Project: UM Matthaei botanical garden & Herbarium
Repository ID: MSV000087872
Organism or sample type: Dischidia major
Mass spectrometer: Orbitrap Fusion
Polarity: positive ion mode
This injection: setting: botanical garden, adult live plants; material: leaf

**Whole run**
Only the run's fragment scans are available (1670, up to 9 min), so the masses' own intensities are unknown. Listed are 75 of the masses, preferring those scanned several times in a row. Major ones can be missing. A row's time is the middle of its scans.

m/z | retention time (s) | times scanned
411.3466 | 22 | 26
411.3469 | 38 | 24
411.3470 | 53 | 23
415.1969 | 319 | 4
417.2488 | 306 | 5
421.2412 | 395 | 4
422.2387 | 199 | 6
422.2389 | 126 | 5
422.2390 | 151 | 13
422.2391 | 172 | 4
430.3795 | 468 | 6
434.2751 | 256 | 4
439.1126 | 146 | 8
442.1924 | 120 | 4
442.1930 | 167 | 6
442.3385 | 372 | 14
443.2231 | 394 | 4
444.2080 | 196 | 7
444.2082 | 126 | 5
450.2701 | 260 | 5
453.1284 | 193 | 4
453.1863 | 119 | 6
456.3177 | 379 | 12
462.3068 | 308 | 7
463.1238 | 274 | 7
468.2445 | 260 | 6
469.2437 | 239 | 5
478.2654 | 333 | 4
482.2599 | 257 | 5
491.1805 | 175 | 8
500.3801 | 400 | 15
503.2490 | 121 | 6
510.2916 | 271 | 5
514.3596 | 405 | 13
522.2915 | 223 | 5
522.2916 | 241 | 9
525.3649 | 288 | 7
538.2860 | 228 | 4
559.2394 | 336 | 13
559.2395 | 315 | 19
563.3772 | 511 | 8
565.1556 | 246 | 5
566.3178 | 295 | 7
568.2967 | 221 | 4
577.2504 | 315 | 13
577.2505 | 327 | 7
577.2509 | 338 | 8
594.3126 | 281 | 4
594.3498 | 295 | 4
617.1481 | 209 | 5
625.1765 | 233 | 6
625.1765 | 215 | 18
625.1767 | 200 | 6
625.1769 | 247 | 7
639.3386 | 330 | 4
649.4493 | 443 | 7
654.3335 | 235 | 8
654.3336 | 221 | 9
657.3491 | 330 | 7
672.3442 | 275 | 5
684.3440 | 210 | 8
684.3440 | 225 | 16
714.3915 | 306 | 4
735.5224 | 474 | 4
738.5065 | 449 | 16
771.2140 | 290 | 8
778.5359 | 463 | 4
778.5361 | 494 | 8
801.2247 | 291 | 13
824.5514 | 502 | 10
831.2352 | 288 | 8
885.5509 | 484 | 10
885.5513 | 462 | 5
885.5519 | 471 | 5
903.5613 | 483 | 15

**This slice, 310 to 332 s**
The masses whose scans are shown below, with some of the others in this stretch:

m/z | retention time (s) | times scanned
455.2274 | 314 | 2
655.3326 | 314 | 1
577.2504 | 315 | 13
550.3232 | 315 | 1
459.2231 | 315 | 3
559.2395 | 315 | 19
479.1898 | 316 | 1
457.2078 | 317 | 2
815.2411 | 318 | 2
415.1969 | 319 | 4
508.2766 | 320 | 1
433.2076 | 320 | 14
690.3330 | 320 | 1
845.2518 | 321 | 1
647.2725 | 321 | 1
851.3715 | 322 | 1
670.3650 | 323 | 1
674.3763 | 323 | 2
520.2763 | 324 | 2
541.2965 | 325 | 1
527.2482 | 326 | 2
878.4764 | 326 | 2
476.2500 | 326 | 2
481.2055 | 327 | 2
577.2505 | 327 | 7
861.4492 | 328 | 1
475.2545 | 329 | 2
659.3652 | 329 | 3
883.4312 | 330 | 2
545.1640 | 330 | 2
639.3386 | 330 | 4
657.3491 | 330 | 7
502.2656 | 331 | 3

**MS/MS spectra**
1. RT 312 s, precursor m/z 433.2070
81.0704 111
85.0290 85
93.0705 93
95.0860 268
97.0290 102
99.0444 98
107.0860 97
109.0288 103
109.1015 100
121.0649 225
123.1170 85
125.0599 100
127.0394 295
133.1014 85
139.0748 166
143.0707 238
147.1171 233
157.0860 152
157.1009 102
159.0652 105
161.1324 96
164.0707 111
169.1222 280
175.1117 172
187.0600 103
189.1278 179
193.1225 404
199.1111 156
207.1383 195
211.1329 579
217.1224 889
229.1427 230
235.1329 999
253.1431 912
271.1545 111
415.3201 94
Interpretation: C20H33O10+; most likely C20H32O10 as [M+H]+. No structure assigned. Confidence 0.78.
Fragment ions:
  271.1545 = C14H23O5+ (C6H10O5 lost)
  253.1431 = C14H21O4+ (C6H12O6 lost)
  235.1329 = C14H19O3+ (C6H14O7 lost)
  229.1427 = C12H21O4+
  217.1224 = C14H17O2+
  211.1329 = C12H19O3+
  207.1383 = C13H19O2+
  199.1111 = C14H15O+
  193.1225 = C12H17O2+
  189.1278 = C13H17O+
  187.0600 = C8H11O5+
  175.1117 = C12H15O+
  169.1222 = C10H17O2+
  161.1324 = C12H17+
  159.0652 = C7H11O4+
  157.1009 = C12H13+
  157.0860 = C8H13O3+
  147.1171 = C11H15+
  143.0707 = C7H11O3+
  139.0748 = C8H11O2+
  133.1014 = C10H13+
  125.0599 = C7H9O2+
  123.1170 = C9H15+
  121.0649 = C8H9O+
  109.1015 = C8H13+
  109.0288 = C6H5O2+
  107.0860 = C8H11+
  99.0444 = C5H7O2+
  97.0290 = C5H5O2+
  95.0860 = C7H11+
  93.0705 = C7H9+
  85.0290 = C4H5O2+
  81.0704 = C6H9+

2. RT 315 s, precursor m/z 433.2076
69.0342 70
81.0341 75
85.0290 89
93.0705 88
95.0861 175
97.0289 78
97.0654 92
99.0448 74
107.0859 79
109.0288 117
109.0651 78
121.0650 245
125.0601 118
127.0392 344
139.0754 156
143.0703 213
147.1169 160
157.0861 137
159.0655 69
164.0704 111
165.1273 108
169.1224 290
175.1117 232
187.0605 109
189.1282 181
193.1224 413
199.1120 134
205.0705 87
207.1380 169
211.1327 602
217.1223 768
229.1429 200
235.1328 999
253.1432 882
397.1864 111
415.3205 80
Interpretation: C20H33O10+; most likely C20H32O10 as [M+H]+. No structure assigned. Confidence 0.78.
Fragment ions:
  397.1864 = C20H29O8+ (2 H2O lost)
  253.1432 = C14H21O4+ (C6H12O6 lost)
  235.1328 = C14H19O3+ (C6H14O7 lost)
  229.1429 = C12H21O4+
  217.1223 = C14H17O2+
  211.1327 = C12H19O3+
  207.1380 = C13H19O2+
  205.0705 = C8H13O6+
  199.1120 = C14H15O+
  193.1224 = C12H17O2+
  189.1282 = C13H17O+
  187.0605 = C8H11O5+
  175.1117 = C12H15O+
  169.1224 = C10H17O2+
  165.1273 = C11H17O+
  159.0655 = C7H11O4+
  157.0861 = C8H13O3+
  147.1169 = C11H15+
  143.0703 = C7H11O3+
  139.0754 = C8H11O2+
  125.0601 = C7H9O2+
  121.0650 = C8H9O+
  109.0651 = C7H9O+
  109.0288 = C6H5O2+
  107.0859 = C8H11+
  99.0448 = C5H7O2+
  97.0654 = C6H9O+
  97.0289 = C5H5O2+
  95.0861 = C7H11+
  93.0705 = C7H9+
  85.0290 = C4H5O2+
  81.0341 = C5H5O+
  69.0342 = C4H5O+

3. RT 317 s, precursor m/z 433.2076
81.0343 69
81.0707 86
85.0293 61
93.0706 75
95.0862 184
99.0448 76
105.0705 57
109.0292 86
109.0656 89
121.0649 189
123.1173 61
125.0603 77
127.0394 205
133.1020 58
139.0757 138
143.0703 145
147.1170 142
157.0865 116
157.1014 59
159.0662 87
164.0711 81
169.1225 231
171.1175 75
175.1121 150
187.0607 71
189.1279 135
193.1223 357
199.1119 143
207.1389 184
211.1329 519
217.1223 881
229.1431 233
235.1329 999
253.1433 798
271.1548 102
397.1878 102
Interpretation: C20H33O10+; most likely C20H32O10 as [M+H]+. No structure assigned. Confidence 0.78.
Fragment ions:
  397.1878 = C20H29O8+ (2 H2O lost)
  271.1548 = C14H23O5+ (C6H10O5 lost)
  253.1433 = C14H21O4+ (C6H12O6 lost)
  235.1329 = C14H19O3+ (C6H14O7 lost)
  229.1431 = C12H21O4+
  217.1223 = C14H17O2+
  211.1329 = C12H19O3+
  207.1389 = C13H19O2+
  199.1119 = C14H15O+
  193.1223 = C12H17O2+
  189.1279 = C13H17O+
  187.0607 = C8H11O5+
  175.1121 = C12H15O+
  171.1175 = C13H15+
  169.1225 = C10H17O2+
  159.0662 = C7H11O4+
  157.1014 = C12H13+
  157.0865 = C8H13O3+
  147.1170 = C11H15+
  143.0703 = C7H11O3+
  139.0757 = C8H11O2+
  133.1020 = C10H13+
  125.0603 = C7H9O2+
  123.1173 = C9H15+
  121.0649 = C8H9O+
  109.0656 = C7H9O+
  109.0292 = C6H5O2+
  105.0705 = C8H9+
  99.0448 = C5H7O2+
  95.0862 = C7H11+
  93.0706 = C7H9+
  85.0293 = C4H5O2+
  81.0707 = C6H9+
  81.0343 = C5H5O+

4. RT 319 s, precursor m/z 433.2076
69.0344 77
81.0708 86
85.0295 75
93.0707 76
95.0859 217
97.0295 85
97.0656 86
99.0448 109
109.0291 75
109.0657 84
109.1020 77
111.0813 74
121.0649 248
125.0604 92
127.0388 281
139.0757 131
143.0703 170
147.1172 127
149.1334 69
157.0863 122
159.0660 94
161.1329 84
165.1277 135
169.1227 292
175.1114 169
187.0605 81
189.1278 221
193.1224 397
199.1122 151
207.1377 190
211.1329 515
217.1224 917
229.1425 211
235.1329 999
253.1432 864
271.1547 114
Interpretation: C20H33O10+; most likely C20H32O10 as [M+H]+. No structure assigned. Confidence 0.78.
Fragment ions:
  271.1547 = C14H23O5+ (C6H10O5 lost)
  253.1432 = C14H21O4+ (C6H12O6 lost)
  235.1329 = C14H19O3+ (C6H14O7 lost)
  229.1425 = C12H21O4+
  217.1224 = C14H17O2+
  211.1329 = C12H19O3+
  207.1377 = C13H19O2+
  199.1122 = C14H15O+
  193.1224 = C12H17O2+
  189.1278 = C13H17O+
  187.0605 = C8H11O5+
  175.1114 = C12H15O+
  169.1227 = C10H17O2+
  165.1277 = C11H17O+
  161.1329 = C12H17+
  159.0660 = C7H11O4+
  157.0863 = C8H13O3+
  149.1334 = C11H17+
  147.1172 = C11H15+
  143.0703 = C7H11O3+
  139.0757 = C8H11O2+
  125.0604 = C7H9O2+
  121.0649 = C8H9O+
  111.0813 = C7H11O+
  109.1020 = C8H13+
  109.0657 = C7H9O+
  109.0291 = C6H5O2+
  99.0448 = C5H7O2+
  97.0656 = C6H9O+
  97.0295 = C5H5O2+
  95.0859 = C7H11+
  93.0707 = C7H9+
  85.0295 = C4H5O2+
  81.0708 = C6H9+
  69.0344 = C4H5O+

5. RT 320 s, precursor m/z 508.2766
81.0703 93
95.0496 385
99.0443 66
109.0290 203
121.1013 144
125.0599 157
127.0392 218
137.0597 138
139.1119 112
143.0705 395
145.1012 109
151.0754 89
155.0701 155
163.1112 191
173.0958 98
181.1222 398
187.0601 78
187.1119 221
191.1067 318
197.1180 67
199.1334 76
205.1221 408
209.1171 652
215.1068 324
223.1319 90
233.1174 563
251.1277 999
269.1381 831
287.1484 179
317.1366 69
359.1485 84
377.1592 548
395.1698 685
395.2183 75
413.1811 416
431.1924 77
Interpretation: Formula candidates: C23H42NO11+ 0.54. If right, neutral C23H38O11, [M+NH4]+. Under C23H42NO11+: peaks explained: 431.1924 C20H31O10+, 413.1811 C20H29O9+, 395.1698 C20H27O8+, 377.1592 C20H25O7+, 287.1484 C14H23O6+, 269.1381 C14H21O5+, 251.1277 C14H19O4+, 233.1174 C14H17O3+, 215.1068 C14H15O2+, 209.1171 C12H17O3+, 205.1221 C13H17O2+, 199.1334 C11H19O3+, 197.1180 C11H17O3+, 191.1067 C12H15O2+, 187.1119 C13H15O+, 187.0601 C8H11O5+, 181.1222 C11H17O2+, 173.0958 C12H13O+, 163.1112 C11H15O+, 155.0701 C8H11O3+, 151.0754 C9H11O2+, 145.1012 C11H13+, 143.0705 C7H11O3+, 139.1119 C9H15O+, 137.0597 C8H9O2+, 125.0599 C7H9O2+, 121.1013 C9H13+, 109.0290 C6H5O2+, 99.0443 C5H7O2+, 95.0496 C6H7O+, 81.0703 C6H9+.

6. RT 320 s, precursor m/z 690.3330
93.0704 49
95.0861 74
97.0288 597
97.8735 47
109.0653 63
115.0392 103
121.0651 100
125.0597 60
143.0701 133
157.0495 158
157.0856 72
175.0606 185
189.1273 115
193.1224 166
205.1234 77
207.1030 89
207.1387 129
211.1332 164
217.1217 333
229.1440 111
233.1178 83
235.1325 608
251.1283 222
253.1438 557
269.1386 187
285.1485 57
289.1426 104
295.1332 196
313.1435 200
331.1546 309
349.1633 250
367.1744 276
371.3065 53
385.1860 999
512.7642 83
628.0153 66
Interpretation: Formula candidates: C32H52NO15+ 0.78. If right, neutral C32H48O15, [M+NH4]+. Under C32H52NO15+: peaks explained: 385.1860 C19H29O8+, 367.1744 C19H27O7+, 349.1633 C19H25O6+, 331.1546 C19H23O5+, 313.1435 C19H21O4+, 295.1332 C19H19O3+, 289.1426 C17H21O4+, 285.1485 C18H21O3+, 269.1386 C14H21O5+, 253.1438 C14H21O4+, 251.1283 C14H19O4+, 235.1325 C14H19O3+, 233.1178 C14H17O3+, 229.1440 C12H21O4+, 217.1217 C14H17O2+, 211.1332 C12H19O3+, 207.1387 C13H19O2+, 205.1234 C13H17O2+, 193.1224 C12H17O2+, 189.1273 C13H17O+, 175.0606 C7H11O5+, 157.0856 C8H13O3+, 157.0495 C7H9O4+, 143.0701 C7H11O3+, 125.0597 C7H9O2+, 121.0651 C8H9O+, 115.0392 C5H7O3+, 109.0653 C7H9O+, 97.0288 C5H5O2+, 95.0861 C7H11+, 93.0704 C7H9+.

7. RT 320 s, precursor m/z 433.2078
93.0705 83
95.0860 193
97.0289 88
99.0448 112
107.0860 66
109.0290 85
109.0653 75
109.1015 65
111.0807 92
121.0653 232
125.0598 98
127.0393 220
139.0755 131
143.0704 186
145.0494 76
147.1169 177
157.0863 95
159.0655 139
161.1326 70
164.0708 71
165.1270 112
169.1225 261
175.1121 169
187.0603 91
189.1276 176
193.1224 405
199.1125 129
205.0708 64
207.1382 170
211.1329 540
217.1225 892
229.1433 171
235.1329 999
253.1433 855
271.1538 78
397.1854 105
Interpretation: C20H33O10+; most likely C20H32O10 as [M+H]+. No structure assigned. Confidence 0.78.
Fragment ions:
  397.1854 = C20H29O8+ (2 H2O lost)
  271.1538 = C14H23O5+ (C6H10O5 lost)
  253.1433 = C14H21O4+ (C6H12O6 lost)
  235.1329 = C14H19O3+ (C6H14O7 lost)
  229.1433 = C12H21O4+
  217.1225 = C14H17O2+
  211.1329 = C12H19O3+
  207.1382 = C13H19O2+
  205.0708 = C8H13O6+
  199.1125 = C14H15O+
  193.1224 = C12H17O2+
  189.1276 = C13H17O+
  187.0603 = C8H11O5+
  175.1121 = C12H15O+
  169.1225 = C10H17O2+
  165.1270 = C11H17O+
  161.1326 = C12H17+
  159.0655 = C7H11O4+
  157.0863 = C8H13O3+
  147.1169 = C11H15+
  145.0494 = C6H9O4+
  143.0704 = C7H11O3+
  139.0755 = C8H11O2+
  125.0598 = C7H9O2+
  121.0653 = C8H9O+
  111.0807 = C7H11O+
  109.1015 = C8H13+
  109.0653 = C7H9O+
  109.0290 = C6H5O2+
  107.0860 = C8H11+
  99.0448 = C5H7O2+
  97.0289 = C5H5O2+
  95.0860 = C7H11+
  93.0705 = C7H9+

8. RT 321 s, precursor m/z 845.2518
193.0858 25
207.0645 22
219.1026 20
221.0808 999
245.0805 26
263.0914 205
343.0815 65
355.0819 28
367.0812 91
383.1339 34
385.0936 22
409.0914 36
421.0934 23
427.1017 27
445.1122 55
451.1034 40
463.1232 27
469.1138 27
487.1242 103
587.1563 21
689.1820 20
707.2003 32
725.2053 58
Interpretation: C40H45O20+; most likely C40H44O20 as [M+H]+. No structure assigned. Confidence 0.97.
Ranked candidates for C40H44O20 [M+H]+:
  COc1cc(-c2cc(=O)c3c(O)c(C4OC(CO)C(O)C(O)C4O)c(O)c(C4OC(CO)C(O)C(O)C4OC(=O)C=Cc4cc(OC)c(OC)c(OC)c4)c3o2)ccc1O (in silico) (0.13)
  other (0.87)
Fragment ions:
  725.2053 = C36H37O16+ (C4H8O4 lost)
  487.1242 = C24H23O11+
  451.1034 = C24H19O9+
  445.1122 = C22H21O10+
  367.0812 = C20H15O7+
  343.0815 = C18H15O7+
  263.0914 = C14H15O5+
  221.0808 = C12H13O4+

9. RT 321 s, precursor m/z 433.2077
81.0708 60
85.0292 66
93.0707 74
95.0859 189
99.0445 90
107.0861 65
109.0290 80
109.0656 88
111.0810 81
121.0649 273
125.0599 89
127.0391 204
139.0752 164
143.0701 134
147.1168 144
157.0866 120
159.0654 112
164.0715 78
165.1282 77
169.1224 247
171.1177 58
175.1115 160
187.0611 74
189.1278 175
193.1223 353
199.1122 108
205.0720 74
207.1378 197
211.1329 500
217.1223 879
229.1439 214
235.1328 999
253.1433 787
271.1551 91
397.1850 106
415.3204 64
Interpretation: C20H33O10+; most likely C20H32O10 as [M+H]+. No structure assigned. Confidence 0.78.
Fragment ions:
  397.1850 = C20H29O8+ (2 H2O lost)
  271.1551 = C14H23O5+ (C6H10O5 lost)
  253.1433 = C14H21O4+ (C6H12O6 lost)
  235.1328 = C14H19O3+ (C6H14O7 lost)
  229.1439 = C12H21O4+
  217.1223 = C14H17O2+
  211.1329 = C12H19O3+
  207.1378 = C13H19O2+
  199.1122 = C14H15O+
  193.1223 = C12H17O2+
  189.1278 = C13H17O+
  187.0611 = C8H11O5+
  175.1115 = C12H15O+
  171.1177 = C13H15+
  169.1224 = C10H17O2+
  165.1282 = C11H17O+
  159.0654 = C7H11O4+
  157.0866 = C8H13O3+
  147.1168 = C11H15+
  143.0701 = C7H11O3+
  139.0752 = C8H11O2+
  125.0599 = C7H9O2+
  121.0649 = C8H9O+
  111.0810 = C7H11O+
  109.0656 = C7H9O+
  109.0290 = C6H5O2+
  107.0861 = C8H11+
  99.0445 = C5H7O2+
  95.0859 = C7H11+
  93.0707 = C7H9+
  85.0292 = C4H5O2+
  81.0708 = C6H9+

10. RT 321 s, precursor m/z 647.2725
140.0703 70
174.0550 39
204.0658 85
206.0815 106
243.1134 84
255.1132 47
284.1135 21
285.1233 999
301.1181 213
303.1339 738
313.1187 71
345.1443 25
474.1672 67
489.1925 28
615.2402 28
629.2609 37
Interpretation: No annotation.

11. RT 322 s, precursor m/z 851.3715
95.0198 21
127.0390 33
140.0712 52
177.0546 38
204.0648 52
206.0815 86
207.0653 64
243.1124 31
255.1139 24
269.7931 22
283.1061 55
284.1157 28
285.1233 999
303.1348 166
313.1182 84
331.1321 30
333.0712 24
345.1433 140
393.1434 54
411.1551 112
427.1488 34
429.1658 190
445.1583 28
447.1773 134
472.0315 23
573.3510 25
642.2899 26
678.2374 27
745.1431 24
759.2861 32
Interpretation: Tentative composition C40H60NaO18+. This scan alone may not settle the call.

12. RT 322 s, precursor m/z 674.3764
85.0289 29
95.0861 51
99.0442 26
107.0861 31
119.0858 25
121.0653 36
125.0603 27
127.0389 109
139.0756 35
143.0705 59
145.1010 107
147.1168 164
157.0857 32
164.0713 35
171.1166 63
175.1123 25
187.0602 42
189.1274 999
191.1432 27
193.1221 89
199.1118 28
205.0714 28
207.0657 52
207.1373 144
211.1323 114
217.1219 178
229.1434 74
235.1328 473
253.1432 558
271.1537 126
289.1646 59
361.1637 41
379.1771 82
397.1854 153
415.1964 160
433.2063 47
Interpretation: C33H56NO13+; most likely C33H52O13 as [M+NH4]+. No structure assigned. Confidence 0.95.
Fragment ions:
  433.2063 = C20H33O10+
  415.1964 = C20H31O9+
  397.1854 = C20H29O8+
  379.1771 = C20H27O7+
  361.1637 = C20H25O6+
  289.1646 = C14H25O6+
  271.1537 = C14H23O5+
  253.1432 = C14H21O4+
  235.1328 = C14H19O3+
  229.1434 = C12H21O4+
  217.1219 = C14H17O2+
  211.1323 = C12H19O3+
  207.1373 = C13H19O2+
  207.0657 = C11H11O4+
  193.1221 = C12H17O2+
  189.1274 = C13H17O+
  187.0602 = C8H11O5+
  171.1166 = C13H15+
  147.1168 = C11H15+
  145.1010 = C11H13+
  143.0705 = C7H11O3+
  95.0861 = C7H11+

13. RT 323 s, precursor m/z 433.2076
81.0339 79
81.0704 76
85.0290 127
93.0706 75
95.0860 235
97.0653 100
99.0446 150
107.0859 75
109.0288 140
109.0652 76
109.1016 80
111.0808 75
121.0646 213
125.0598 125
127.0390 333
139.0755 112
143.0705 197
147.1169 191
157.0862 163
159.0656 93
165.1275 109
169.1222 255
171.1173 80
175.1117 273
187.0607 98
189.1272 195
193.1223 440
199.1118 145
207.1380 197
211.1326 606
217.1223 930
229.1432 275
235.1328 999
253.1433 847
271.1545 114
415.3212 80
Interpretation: C20H33O10+; most likely C20H32O10 as [M+H]+. No structure assigned. Confidence 0.78.
Fragment ions:
  271.1545 = C14H23O5+ (C6H10O5 lost)
  253.1433 = C14H21O4+ (C6H12O6 lost)
  235.1328 = C14H19O3+ (C6H14O7 lost)
  229.1432 = C12H21O4+
  217.1223 = C14H17O2+
  211.1326 = C12H19O3+
  207.1380 = C13H19O2+
  199.1118 = C14H15O+
  193.1223 = C12H17O2+
  189.1272 = C13H17O+
  187.0607 = C8H11O5+
  175.1117 = C12H15O+
  171.1173 = C13H15+
  169.1222 = C10H17O2+
  165.1275 = C11H17O+
  159.0656 = C7H11O4+
  157.0862 = C8H13O3+
  147.1169 = C11H15+
  143.0705 = C7H11O3+
  139.0755 = C8H11O2+
  125.0598 = C7H9O2+
  121.0646 = C8H9O+
  111.0808 = C7H11O+
  109.1016 = C8H13+
  109.0652 = C7H9O+
  109.0288 = C6H5O2+
  107.0859 = C8H11+
  99.0446 = C5H7O2+
  97.0653 = C6H9O+
  95.0860 = C7H11+
  93.0706 = C7H9+
  85.0290 = C4H5O2+
  81.0704 = C6H9+
  81.0339 = C5H5O+

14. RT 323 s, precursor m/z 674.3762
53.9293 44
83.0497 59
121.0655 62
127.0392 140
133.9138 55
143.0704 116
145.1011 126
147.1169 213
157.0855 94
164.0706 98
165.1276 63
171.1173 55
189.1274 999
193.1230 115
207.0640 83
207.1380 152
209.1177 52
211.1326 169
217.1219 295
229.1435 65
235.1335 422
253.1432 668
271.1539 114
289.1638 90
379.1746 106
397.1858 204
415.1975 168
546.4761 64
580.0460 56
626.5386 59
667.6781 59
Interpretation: C33H56NO13+; most likely C33H52O13 as [M+NH4]+. No structure assigned. Confidence 0.94.
Fragment ions:
  415.1975 = C20H31O9+
  397.1858 = C20H29O8+
  379.1746 = C20H27O7+
  289.1638 = C14H25O6+
  271.1539 = C14H23O5+
  253.1432 = C14H21O4+
  235.1335 = C14H19O3+
  229.1435 = C12H21O4+
  217.1219 = C14H17O2+
  211.1326 = C12H19O3+
  209.1177 = C12H17O3+
  207.1380 = C13H19O2+
  193.1230 = C12H17O2+
  189.1274 = C13H17O+
  171.1173 = C13H15+
  165.1276 = C11H17O+
  164.0706 = C9H10NO2+
  157.0855 = C8H13O3+
  147.1169 = C11H15+
  145.1011 = C11H13+
  143.0704 = C7H11O3+
  121.0655 = C8H9O+
  83.0497 = C5H7O+

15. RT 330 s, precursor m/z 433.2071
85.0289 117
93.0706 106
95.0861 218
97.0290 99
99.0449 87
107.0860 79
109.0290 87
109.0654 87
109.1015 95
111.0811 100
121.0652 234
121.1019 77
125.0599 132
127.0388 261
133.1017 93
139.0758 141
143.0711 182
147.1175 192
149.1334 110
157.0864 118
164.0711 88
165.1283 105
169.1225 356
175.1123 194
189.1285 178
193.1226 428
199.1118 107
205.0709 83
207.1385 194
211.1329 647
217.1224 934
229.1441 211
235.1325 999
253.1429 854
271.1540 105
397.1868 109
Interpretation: C20H33O10+; most likely C20H32O10 as [M+H]+. No structure assigned. Confidence 0.78.
Fragment ions:
  397.1868 = C20H29O8+ (2 H2O lost)
  271.1540 = C14H23O5+ (C6H10O5 lost)
  253.1429 = C14H21O4+ (C6H12O6 lost)
  235.1325 = C14H19O3+ (C6H14O7 lost)
  229.1441 = C12H21O4+
  217.1224 = C14H17O2+
  211.1329 = C12H19O3+
  207.1385 = C13H19O2+
  205.0709 = C8H13O6+
  199.1118 = C14H15O+
  193.1226 = C12H17O2+
  189.1285 = C13H17O+
  175.1123 = C12H15O+
  169.1225 = C10H17O2+
  165.1283 = C11H17O+
  157.0864 = C8H13O3+
  149.1334 = C11H17+
  147.1175 = C11H15+
  143.0711 = C7H11O3+
  139.0758 = C8H11O2+
  133.1017 = C10H13+
  125.0599 = C7H9O2+
  121.1019 = C9H13+
  121.0652 = C8H9O+
  111.0811 = C7H11O+
  109.1015 = C8H13+
  109.0654 = C7H9O+
  109.0290 = C6H5O2+
  107.0860 = C8H11+
  99.0449 = C5H7O2+
  97.0290 = C5H5O2+
  95.0861 = C7H11+
  93.0706 = C7H9+
  85.0289 = C4H5O2+

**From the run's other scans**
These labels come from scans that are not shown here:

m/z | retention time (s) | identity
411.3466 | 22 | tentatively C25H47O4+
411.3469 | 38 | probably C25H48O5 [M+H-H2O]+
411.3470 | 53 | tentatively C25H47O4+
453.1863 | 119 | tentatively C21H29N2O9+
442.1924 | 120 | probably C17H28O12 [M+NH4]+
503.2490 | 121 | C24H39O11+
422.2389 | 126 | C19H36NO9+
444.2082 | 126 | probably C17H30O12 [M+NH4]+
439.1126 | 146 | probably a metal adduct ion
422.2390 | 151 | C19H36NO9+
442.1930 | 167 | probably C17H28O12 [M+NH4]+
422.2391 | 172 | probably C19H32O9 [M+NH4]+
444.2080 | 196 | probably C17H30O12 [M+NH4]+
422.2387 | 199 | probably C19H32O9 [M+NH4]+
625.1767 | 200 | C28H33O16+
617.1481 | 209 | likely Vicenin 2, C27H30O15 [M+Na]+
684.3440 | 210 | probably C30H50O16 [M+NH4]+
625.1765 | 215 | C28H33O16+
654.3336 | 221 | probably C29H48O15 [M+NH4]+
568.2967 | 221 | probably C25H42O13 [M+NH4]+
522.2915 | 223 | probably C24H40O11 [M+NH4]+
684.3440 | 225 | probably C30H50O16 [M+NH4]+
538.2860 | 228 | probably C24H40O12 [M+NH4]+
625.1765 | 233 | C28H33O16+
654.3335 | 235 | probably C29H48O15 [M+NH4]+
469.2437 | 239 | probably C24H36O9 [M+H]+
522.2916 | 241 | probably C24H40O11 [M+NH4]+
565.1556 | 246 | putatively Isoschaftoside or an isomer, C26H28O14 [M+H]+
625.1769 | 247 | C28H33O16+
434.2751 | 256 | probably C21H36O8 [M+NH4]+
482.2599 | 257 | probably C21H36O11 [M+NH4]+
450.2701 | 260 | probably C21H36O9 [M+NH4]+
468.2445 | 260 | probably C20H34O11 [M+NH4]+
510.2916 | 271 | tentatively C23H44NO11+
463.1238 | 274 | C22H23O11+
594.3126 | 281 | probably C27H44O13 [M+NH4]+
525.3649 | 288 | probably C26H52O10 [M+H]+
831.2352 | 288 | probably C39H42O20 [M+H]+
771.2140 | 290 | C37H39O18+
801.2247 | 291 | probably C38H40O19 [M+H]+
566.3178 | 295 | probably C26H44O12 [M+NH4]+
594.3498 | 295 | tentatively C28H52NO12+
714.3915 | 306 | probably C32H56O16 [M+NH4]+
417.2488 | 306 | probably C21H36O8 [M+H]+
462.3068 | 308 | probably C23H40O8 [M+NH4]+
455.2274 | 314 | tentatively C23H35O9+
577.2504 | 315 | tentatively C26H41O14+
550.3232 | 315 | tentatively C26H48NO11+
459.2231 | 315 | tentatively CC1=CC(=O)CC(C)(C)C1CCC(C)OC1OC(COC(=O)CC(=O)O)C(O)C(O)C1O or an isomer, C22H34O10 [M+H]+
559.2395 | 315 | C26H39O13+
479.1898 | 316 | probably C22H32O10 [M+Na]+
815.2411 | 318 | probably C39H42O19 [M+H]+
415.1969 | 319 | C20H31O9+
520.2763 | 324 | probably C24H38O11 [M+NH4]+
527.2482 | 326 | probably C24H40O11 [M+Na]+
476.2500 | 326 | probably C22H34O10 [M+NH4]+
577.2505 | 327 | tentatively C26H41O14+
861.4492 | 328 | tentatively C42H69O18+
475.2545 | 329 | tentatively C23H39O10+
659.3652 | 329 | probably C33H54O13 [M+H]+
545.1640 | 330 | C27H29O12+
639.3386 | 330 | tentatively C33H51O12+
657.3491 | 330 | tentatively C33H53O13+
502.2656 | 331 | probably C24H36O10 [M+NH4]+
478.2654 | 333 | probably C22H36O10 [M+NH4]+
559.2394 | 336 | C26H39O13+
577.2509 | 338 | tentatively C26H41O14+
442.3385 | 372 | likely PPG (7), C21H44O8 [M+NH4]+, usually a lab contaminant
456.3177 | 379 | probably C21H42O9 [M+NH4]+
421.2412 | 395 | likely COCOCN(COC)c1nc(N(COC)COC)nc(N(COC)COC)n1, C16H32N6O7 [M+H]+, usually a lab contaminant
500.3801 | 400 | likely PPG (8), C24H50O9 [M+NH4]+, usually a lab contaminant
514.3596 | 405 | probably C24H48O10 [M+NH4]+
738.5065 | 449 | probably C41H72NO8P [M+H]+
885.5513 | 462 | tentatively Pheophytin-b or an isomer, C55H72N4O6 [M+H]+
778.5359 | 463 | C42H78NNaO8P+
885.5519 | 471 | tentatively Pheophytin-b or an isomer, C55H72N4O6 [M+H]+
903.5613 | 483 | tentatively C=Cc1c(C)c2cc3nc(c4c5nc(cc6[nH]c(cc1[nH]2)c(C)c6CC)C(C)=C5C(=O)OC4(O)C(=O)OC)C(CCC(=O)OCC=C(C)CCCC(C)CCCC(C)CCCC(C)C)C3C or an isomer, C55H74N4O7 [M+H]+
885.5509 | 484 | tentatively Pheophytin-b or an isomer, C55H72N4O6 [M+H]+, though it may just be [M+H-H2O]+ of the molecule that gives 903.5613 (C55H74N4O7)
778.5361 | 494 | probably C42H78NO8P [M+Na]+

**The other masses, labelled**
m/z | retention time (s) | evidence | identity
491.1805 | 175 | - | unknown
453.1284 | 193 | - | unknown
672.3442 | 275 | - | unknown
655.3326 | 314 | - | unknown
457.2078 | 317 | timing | probably [M+H]+ of the molecule that gives 479.1898 (C22H32O10)
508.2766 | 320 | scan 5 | unknown
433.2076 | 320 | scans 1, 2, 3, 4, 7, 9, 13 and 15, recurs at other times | probably C20H32O10 [M+H]+ (perhaps background, or a peak's tail)
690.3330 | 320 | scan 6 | unknown
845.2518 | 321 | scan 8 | probably C40H44O20 [M+H]+
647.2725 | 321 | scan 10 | unknown
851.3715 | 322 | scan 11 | tentatively C40H60NaO18+
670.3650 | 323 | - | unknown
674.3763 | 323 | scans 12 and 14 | probably C33H52O13 [M+NH4]+
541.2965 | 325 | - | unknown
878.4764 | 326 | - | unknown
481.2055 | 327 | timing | probably [M+Na]+ of the molecule that gives 476.2500 (C22H34O10)
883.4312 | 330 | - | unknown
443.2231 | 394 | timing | probably [M+Na]+ of the molecule that gives 421.2412 (likely COCOCN(COC)c1nc(N(COC)COC)nc(N(COC)COC)n1), usually a lab contaminant
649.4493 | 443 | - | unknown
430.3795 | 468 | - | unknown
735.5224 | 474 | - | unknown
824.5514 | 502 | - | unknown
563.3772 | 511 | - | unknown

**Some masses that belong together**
- At 316 s, 2 masses probably come from one molecule, C22H32O10: 479.1898 [M+Na]+ and 457.2078 [M+H]+.
- At 326 s, 2 masses probably come from one molecule, C22H34O10: 476.2500 [M+NH4]+ and 481.2055 [M+Na]+.
- At 395 s, 2 masses probably come from one molecule, likely COCOCN(COC)c1nc(N(COC)COC)nc(N(COC)COC)n1 (C16H32N6O7), usually a lab contaminant: 421.2412 [M+H]+ and 443.2231 [M+Na]+.